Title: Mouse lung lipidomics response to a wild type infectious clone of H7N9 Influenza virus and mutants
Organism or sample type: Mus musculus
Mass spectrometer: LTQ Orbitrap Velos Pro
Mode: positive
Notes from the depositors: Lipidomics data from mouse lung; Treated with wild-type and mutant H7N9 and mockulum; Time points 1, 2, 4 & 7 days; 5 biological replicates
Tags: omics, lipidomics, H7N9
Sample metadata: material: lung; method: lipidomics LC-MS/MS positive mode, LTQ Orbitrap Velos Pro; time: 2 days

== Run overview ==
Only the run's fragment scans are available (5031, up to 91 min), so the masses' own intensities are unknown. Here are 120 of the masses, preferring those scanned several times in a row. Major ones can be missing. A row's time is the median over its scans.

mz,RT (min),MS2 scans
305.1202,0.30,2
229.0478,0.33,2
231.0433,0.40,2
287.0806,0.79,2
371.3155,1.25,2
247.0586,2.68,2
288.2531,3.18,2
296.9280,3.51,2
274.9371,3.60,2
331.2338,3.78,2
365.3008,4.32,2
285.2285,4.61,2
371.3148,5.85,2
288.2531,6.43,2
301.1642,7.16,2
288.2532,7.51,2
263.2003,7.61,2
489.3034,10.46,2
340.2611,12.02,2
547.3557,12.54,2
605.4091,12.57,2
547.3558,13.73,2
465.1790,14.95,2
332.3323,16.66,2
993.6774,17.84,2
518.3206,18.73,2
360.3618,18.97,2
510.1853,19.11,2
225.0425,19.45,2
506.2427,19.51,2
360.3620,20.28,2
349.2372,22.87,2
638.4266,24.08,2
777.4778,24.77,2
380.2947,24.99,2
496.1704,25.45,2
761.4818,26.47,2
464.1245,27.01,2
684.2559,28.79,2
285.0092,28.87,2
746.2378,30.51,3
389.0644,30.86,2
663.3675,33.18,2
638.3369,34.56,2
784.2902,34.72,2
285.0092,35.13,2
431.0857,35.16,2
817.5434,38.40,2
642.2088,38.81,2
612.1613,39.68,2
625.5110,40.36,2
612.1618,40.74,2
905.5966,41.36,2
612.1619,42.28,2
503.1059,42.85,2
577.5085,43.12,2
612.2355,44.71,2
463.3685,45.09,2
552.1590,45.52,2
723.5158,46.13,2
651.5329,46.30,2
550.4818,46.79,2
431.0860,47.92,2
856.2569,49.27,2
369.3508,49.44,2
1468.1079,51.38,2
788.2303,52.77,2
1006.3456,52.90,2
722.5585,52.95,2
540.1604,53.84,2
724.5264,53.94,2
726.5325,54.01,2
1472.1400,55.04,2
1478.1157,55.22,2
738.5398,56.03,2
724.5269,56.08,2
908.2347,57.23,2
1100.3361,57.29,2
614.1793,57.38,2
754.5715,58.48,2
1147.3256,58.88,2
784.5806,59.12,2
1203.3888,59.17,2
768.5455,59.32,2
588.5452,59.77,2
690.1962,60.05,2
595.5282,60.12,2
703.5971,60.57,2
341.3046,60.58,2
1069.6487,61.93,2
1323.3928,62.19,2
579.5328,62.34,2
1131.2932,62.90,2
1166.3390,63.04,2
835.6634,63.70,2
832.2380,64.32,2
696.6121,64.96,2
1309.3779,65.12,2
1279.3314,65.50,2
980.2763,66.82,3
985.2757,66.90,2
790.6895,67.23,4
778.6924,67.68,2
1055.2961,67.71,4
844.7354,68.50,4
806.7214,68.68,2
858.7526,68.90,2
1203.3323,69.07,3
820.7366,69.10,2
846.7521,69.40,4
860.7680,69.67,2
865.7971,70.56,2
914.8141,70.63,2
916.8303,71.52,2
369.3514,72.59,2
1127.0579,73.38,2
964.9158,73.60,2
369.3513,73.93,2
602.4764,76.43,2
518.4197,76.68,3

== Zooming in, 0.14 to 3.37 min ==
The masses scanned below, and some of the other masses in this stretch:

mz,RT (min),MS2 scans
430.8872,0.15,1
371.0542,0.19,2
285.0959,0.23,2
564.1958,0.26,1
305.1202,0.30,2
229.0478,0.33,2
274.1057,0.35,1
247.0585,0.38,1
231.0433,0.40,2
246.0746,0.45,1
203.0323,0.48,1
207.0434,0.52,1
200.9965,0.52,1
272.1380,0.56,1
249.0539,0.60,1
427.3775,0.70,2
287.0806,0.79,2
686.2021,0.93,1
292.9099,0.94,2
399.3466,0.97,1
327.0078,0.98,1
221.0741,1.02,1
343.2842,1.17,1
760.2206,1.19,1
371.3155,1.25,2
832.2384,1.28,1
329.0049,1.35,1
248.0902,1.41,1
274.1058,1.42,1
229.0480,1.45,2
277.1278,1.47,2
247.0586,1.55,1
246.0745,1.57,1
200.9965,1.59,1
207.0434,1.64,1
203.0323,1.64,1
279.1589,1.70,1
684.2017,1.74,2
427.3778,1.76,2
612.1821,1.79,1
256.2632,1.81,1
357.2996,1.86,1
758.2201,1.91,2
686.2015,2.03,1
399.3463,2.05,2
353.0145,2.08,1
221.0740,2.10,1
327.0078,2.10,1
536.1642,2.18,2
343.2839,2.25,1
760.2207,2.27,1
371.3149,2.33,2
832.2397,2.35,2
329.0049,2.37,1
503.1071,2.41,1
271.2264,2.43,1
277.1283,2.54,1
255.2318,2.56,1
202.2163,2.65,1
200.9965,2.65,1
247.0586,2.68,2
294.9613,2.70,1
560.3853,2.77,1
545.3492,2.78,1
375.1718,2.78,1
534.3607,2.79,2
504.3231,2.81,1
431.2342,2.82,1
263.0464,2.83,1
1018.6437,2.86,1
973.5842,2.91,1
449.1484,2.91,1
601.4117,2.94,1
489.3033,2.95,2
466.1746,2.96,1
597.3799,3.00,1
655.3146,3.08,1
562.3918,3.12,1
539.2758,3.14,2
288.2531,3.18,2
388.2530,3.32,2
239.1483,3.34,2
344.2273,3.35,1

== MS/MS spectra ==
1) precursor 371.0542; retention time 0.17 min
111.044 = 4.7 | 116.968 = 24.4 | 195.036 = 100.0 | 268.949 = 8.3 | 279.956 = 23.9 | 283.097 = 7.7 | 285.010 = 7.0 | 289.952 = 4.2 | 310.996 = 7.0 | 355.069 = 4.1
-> Reads as metal adduct ion. A better scan would help confirm this.

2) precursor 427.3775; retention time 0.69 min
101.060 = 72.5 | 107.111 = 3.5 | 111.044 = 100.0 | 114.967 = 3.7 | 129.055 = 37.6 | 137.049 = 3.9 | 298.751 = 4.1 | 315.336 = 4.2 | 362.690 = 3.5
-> Ion C26H51O4+, likely [M+H]+ of C26H50O4; structure open. Likely class: Fatty Acyls.
Fragment ions: 129.055 = C6H9O3+ | 111.044 = C6H7O2+ | 101.060 = C5H9O2+
Ranked candidates for C26H50O4 [M+H]+: 21% bis(8-methylnonyl) hexanedioate, CC(C)CCCCCCCOC(=O)CCCCC(=O)OCCCCCCCC(C)C | 8% didecyl hexanedioate, CCCCCCCCCCOC(=O)CCCCC(=O)OCCCCCCCCCC | 3% bis(5-methyl-2-propan-2-ylhexyl) hexanedioate, CC(C)CCC(COC(=O)CCCCC(=O)OCC(CCC(C)C)C(C)C)C(C)C | 68% other

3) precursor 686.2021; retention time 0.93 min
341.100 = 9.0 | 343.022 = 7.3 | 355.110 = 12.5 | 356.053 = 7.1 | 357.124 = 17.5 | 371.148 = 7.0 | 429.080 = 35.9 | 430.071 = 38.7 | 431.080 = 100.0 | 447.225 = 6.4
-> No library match. Ranked ion formulas (unconfirmed): C31H37NNaO15+ 0.11.

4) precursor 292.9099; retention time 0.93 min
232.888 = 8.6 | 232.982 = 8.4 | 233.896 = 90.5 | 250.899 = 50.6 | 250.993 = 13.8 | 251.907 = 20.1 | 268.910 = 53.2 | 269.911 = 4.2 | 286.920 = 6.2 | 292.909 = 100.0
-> Reads as inorganic or metal-containing ion.

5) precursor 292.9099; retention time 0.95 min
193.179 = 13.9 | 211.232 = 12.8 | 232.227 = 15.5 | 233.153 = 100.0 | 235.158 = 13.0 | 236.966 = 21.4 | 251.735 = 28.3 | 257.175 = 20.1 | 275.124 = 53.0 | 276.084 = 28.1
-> Reads as inorganic or metal-containing ion. A better scan would help confirm this.

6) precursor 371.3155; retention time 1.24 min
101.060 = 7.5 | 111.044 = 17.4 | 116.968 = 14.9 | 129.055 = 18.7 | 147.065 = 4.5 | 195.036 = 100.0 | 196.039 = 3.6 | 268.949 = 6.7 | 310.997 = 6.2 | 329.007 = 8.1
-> Composition C22H43O4+; not identified further. Much of the strong signal is not assigned to this ion.

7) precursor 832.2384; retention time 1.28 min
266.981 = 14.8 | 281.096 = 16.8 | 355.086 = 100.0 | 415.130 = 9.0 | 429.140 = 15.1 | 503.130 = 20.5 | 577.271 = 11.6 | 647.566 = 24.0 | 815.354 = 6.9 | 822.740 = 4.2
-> Reads as siloxane background ion. A better scan would help confirm this.

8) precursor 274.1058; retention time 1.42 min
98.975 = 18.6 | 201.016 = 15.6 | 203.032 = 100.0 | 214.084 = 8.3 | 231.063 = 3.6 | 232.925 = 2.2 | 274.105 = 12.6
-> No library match. Formula: undetermined.

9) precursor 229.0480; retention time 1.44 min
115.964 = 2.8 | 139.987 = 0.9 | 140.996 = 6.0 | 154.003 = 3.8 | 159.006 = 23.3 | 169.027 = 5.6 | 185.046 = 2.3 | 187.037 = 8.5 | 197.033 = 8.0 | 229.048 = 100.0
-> Probably not a sample metabolite as such: nickel adduct ion, NiC8H15N2O2+.

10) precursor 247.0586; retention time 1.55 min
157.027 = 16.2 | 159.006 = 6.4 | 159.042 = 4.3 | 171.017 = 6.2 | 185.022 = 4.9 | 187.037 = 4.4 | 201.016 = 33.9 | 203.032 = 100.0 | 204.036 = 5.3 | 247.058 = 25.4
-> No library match. Ranked ion formulas (unconfirmed): C7H12N4O4P+ 0.61. Top candidate: [M+H]+ of C7H11N4O4P. If C7H12N4O4P+: peaks explained: 203.032 C5H8N4O3P+, 201.016 C5H6N4O3P+. Mass differences fit C2H6O to 201.016.

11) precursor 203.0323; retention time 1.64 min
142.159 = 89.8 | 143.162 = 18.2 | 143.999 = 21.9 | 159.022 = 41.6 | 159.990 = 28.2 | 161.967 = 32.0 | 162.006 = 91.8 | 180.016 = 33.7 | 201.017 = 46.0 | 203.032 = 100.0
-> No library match. Formula: undetermined.

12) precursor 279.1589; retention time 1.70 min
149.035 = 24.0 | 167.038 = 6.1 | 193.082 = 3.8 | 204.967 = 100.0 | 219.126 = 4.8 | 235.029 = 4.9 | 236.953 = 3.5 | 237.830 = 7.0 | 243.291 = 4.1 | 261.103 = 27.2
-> Composition C16H23O4+; not identified further. A better scan would help confirm this. Much of the strong signal is not assigned to this ion.

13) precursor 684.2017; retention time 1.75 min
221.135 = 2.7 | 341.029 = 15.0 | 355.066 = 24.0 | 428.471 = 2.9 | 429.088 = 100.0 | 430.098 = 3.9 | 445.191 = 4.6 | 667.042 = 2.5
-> Reads as siloxane background ion. A better scan would help confirm this.

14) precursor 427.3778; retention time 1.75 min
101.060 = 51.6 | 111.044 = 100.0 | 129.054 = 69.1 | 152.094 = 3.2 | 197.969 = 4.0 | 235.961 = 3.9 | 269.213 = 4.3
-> Ion C26H51O4+, likely [M+H]+ of C26H50O4; structure open. Likely class: Fatty Acyls.
Fragment ions: 129.054 = C6H9O3+ | 111.044 = C6H7O2+ | 101.060 = C5H9O2+
Ranked candidates for C26H50O4 [M+H]+: 21% bis(8-methylnonyl) hexanedioate, CC(C)CCCCCCCOC(=O)CCCCC(=O)OCCCCCCCC(C)C | 8% didecyl hexanedioate, CCCCCCCCCCOC(=O)CCCCC(=O)OCCCCCCCCCC | 3% bis(5-methyl-2-propan-2-ylhexyl) hexanedioate, CC(C)CCC(COC(=O)CCCCC(=O)OCC(CCC(C)C)C(C)C)C(C)C | 68% other

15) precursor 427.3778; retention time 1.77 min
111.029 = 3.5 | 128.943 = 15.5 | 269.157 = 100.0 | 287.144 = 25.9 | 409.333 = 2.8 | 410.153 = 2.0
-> Composition C26H51O4+; not identified further. A better scan would help confirm this. Much of the strong signal is not assigned to this ion.

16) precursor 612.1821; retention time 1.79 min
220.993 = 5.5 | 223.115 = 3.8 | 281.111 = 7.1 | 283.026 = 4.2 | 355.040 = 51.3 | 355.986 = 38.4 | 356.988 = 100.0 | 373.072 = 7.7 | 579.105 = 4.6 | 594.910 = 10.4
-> Reads as siloxane background ion. A better scan would help confirm this.

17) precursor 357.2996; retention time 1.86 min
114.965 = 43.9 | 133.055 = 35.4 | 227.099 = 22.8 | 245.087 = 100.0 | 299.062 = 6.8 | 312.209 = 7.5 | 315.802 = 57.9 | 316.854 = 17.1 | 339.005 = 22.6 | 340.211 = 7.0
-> Tentative composition C21H41O4+. A better scan would help confirm this. Much of the strong signal is not assigned to this ion.

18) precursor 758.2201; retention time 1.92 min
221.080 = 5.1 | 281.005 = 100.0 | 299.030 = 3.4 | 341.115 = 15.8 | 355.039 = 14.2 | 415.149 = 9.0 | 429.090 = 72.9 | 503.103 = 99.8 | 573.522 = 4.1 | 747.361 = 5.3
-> Reads as siloxane background ion. A better scan would help confirm this.

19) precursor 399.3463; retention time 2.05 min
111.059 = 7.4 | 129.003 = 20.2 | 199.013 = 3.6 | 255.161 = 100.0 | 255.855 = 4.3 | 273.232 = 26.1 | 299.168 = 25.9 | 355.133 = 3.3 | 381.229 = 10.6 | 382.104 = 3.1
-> Composition C24H47O4+; not identified further. A better scan would help confirm this. Much of the strong signal is not assigned to this ion.

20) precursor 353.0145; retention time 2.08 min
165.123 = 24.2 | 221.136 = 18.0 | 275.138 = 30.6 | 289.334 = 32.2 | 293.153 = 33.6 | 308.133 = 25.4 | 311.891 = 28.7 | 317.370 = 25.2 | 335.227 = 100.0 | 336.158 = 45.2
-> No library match. Formula: undetermined.

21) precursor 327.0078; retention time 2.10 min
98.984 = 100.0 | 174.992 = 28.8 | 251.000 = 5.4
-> Tentative composition C9H19Cl3O4P+.

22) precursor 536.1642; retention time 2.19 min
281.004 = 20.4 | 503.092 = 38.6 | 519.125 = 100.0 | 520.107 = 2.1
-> Reads as siloxane background ion. A better scan would help confirm this.

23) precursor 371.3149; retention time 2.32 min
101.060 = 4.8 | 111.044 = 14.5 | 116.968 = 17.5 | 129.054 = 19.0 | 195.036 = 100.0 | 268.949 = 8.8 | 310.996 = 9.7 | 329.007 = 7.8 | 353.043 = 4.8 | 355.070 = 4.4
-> Composition C22H43O4+; not identified further. Much of the strong signal is not assigned to this ion.

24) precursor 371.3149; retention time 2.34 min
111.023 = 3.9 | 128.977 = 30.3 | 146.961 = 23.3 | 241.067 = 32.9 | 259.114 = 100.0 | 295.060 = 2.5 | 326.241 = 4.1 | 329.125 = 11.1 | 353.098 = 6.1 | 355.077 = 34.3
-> Composition C22H43O4+; not identified further. A better scan would help confirm this. Much of the strong signal is not assigned to this ion.

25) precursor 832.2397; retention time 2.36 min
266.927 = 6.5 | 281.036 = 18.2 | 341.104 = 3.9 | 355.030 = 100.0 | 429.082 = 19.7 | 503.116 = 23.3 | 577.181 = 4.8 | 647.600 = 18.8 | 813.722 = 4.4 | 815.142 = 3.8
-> Reads as siloxane background ion. A better scan would help confirm this.

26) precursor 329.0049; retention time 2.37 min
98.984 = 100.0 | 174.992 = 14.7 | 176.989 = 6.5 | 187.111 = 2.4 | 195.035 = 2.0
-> Tentative composition C9H19Cl3O4P+. What was isolated is the M+2 isotope of that ion.

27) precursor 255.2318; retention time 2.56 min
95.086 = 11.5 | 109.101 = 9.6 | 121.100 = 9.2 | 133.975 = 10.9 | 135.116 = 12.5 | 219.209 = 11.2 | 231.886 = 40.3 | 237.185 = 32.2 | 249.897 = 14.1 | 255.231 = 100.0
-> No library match. Formula: undetermined. Fragments with one fitting formula: 109.101 C8H13+, 95.086 C7H11+.

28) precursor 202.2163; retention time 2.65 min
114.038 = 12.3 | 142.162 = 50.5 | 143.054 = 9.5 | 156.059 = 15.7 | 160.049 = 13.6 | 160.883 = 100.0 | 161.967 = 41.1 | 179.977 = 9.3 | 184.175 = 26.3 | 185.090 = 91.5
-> Composition C12H28NO+; not identified further. A better scan would help confirm this. Much of the strong signal is not assigned to this ion.

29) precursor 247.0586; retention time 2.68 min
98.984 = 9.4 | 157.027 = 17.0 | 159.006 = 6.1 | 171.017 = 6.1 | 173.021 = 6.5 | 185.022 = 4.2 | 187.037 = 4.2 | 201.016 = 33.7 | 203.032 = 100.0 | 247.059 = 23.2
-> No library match. Ranked ion formulas (unconfirmed): C7H12N4O4P+ 0.23. Mass differences fit C2H6O to 201.016.

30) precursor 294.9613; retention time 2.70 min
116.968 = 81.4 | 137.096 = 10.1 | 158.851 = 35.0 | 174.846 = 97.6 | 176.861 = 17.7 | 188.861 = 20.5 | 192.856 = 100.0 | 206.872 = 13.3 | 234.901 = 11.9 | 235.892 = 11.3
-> Reads as inorganic or metal-containing ion.

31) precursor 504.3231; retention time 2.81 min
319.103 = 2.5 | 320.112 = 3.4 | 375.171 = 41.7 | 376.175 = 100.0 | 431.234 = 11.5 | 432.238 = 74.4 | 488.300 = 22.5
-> Tentative composition C29H47NO4P+. Another ion of the same compound would help confirm this. Much of the strong signal is not assigned to this ion.

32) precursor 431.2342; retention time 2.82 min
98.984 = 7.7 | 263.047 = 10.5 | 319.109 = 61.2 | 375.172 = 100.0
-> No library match. Ranked ion formulas (unconfirmed): C25H36O4P+ 0.12. Mass differences fit C4H8 to 375.172.

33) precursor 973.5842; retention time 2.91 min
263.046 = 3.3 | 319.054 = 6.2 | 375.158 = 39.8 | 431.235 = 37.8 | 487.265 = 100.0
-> Ion C58H87O8P2+, likely [2M+H]+ of C29H43O4P; structure open. Another ion of the same compound would help confirm this.
Fragment ions: 487.265 = C35H35O2+ | 431.235 = C25H36O4P+

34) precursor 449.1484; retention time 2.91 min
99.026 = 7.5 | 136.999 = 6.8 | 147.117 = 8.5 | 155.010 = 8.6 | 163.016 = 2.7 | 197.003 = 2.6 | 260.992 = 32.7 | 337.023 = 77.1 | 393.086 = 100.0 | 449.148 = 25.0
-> Ion C19H31O8P2+, likely [M+H]+ of C19H30O8P2; structure open.
Fragment ions: 449.148 = C19H31O8P2+ precursor | 393.086 = C15H23O8P2+ (C4H8 lost) | 337.023 = C11H15O8P2+ | 260.992 = C5H11O8P2+ | 155.010 = C3H8O5P+ | 147.117 = C11H15+ | 136.999 = C3H6O4P+
Ranked candidates for C19H30O8P2 [M+H]+: 51% CC(C)(C)c1ccc(OP2(=O)OCC3(COP(=O)(O)OC3)CO2)c(C(C)(C)C)c1 | 49% other

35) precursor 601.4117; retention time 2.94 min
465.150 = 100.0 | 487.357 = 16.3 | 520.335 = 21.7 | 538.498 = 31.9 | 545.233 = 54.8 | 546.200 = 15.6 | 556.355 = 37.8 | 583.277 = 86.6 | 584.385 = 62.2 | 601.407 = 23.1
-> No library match. Formula: undetermined. Mass differences fit NH3 to 584.385, C2H7N to 556.355.

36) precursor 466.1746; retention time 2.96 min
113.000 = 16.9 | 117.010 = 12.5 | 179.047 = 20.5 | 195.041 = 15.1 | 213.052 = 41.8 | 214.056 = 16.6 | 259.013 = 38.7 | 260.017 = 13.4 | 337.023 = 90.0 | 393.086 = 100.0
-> Comes out with scan 34, and the two masses fit one molecule, C19H30O8P2, as [M+H]+ there and [M+NH4]+ here. From this scan alone: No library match. Formula: undetermined.

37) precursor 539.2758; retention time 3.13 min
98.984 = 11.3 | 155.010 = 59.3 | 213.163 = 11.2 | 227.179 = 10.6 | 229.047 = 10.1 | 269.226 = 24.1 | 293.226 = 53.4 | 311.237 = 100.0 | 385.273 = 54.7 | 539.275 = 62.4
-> Tentative composition C28H44O8P+. Another ion of the same compound would help confirm this.
Fragment ions: 539.275 = C28H44O8P+ precursor | 385.273 = C25H37O3+ | 311.237 = C22H31O+ | 293.226 = C22H29+ | 269.226 = C20H29+ | 229.047 = C6H14O7P+ | 227.179 = C17H23+ | 213.163 = C16H21+ | 155.010 = C3H8O5P+ | 98.984 = H4O4P+

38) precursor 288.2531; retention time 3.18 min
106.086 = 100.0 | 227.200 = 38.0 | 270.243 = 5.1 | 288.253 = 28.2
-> [M+H]+ of C16H33NO3; probably Lauryl diethanolamide, CCCCCCCCCCCC(=O)N(CCO)CCO or a near isomer. Likely class: Fatty Acyls.
Fragment ions: 288.253 = C16H34NO3+ precursor | 270.243 = C16H32NO2+ (H2O lost) | 227.200 = C14H27O2+ (C2H7NO lost) | 106.086 = C4H12NO2+
Ranked candidates for C16H33NO3 [M+H]+: 43% Lauryl diethanolamide, CCCCCCCCCCCC(=O)N(CCO)CCO | 57% other

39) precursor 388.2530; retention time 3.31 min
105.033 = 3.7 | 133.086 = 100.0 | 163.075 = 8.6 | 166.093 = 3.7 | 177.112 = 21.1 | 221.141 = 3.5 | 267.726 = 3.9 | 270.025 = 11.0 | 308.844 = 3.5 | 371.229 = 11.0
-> Likely Octaethylene glycol, OCCOCCOCCOCCOCCOCCOCCOCCO (C16H34O9, [M+NH4]+). Likely class: Organooxygen compounds.
Fragment ions: 371.229 = C16H35O9+ (NH3 lost) | 177.112 = C8H17O4+ (*CCOCCOCCOCCO) | 163.075 = C10H11O2+ | 133.086 = C6H13O3+ (*CCOCCOCCO)
Ranked candidates for C16H34O9 [M+NH4]+: 74% Octaethylene glycol, OCCOCCOCCOCCOCCOCCOCCOCCO | 26% other

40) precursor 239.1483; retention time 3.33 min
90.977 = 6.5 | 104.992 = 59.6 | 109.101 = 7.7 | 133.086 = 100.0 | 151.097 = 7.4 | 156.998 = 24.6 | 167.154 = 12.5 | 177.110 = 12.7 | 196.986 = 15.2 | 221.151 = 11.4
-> Likely pentaethylene glycol, OCCOCCOCCOCCOCCO (C10H22O6, [M+H]+).

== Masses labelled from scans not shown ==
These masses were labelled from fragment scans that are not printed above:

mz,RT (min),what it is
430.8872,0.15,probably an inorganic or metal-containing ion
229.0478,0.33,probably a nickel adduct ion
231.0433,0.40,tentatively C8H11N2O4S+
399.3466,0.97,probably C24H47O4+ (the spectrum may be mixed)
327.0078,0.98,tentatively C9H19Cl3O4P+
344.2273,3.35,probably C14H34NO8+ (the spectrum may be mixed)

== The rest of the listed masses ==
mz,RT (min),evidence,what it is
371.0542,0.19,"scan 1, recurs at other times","probably a metal adduct ion (perhaps background, or a peak's tail)"
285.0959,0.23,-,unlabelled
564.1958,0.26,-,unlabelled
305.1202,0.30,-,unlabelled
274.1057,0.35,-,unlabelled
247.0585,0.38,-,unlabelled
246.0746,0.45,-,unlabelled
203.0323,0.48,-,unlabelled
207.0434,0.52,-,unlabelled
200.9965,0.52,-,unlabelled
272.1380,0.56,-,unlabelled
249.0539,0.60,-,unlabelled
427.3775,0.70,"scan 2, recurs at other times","probably C26H50O4 [M+H]+ (perhaps background, or a peak's tail)"
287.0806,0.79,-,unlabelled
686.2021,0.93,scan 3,unlabelled
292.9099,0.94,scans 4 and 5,probably an inorganic or metal-containing ion
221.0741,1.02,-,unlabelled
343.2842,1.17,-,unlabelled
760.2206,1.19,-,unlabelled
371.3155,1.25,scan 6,probably C22H43O4+ (the spectrum may be mixed)
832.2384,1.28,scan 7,probably a siloxane background ion
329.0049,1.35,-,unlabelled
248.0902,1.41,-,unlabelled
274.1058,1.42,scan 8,unlabelled
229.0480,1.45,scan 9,probably a nickel adduct ion
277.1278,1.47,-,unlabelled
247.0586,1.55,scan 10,unlabelled
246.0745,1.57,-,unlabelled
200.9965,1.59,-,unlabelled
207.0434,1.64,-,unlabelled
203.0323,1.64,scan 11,unlabelled
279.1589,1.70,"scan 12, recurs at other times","probably C16H23O4+ (the spectrum may be mixed) (perhaps background, or a peak's tail)"
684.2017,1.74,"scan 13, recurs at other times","probably a siloxane background ion (perhaps background, or a peak's tail)"
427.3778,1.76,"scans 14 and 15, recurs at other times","probably C26H50O4 [M+H]+ (perhaps background, or a peak's tail)"
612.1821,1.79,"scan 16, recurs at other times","probably a siloxane background ion (perhaps background, or a peak's tail)"
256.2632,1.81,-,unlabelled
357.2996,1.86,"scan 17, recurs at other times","tentatively C21H41O4+ (the spectrum may be mixed) (perhaps background, or a peak's tail)"
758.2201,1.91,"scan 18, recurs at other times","probably a siloxane background ion (perhaps background, or a peak's tail)"
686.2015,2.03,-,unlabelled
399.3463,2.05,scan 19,probably C24H47O4+ (the spectrum may be mixed)
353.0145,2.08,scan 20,unlabelled
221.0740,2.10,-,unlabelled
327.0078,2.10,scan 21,tentatively C9H19Cl3O4P+
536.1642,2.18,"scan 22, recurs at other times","probably a siloxane background ion (perhaps background, or a peak's tail)"
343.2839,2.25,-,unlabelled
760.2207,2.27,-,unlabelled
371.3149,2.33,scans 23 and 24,probably C22H43O4+ (the spectrum may be mixed)
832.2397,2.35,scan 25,probably a siloxane background ion
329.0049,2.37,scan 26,perhaps an isotope peak of C9H19Cl3O4P+
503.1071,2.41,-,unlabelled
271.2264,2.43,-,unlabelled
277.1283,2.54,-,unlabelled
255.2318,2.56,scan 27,unlabelled
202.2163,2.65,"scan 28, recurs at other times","probably C12H28NO+ (the spectrum may be mixed) (perhaps background, or a peak's tail)"
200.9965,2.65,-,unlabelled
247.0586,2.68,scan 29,unlabelled
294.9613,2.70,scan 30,probably an inorganic or metal-containing ion
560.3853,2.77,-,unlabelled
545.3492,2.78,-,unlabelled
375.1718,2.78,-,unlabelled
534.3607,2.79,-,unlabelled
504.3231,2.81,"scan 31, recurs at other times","tentatively C29H47NO4P+ (the spectrum may be mixed) (perhaps background, or a peak's tail)"
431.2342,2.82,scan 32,unlabelled
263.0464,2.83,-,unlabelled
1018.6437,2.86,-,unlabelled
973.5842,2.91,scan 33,probably C29H43O4P [2M+H]+
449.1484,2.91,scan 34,probably C19H30O8P2 [M+H]+
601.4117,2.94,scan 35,unlabelled
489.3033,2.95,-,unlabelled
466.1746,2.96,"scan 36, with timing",probably [M+NH4]+ of the molecule that gives 449.1484 (C19H30O8P2)
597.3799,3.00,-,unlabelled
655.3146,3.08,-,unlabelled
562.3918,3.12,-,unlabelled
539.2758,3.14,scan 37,tentatively C28H44O8P+
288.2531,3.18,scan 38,"likely Lauryl diethanolamide or an isomer, C16H33NO3 [M+H]+, usually a lab contaminant"
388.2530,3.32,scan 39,"likely Octaethylene glycol, C16H34O9 [M+NH4]+, usually a lab contaminant"
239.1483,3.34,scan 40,"likely pentaethylene glycol, C10H22O6 [M+H]+, usually a lab contaminant"

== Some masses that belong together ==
- At 2.91 min, 2 masses probably come from one molecule, C19H30O8P2: 449.1484 [M+H]+ and 466.1746 [M+NH4]+.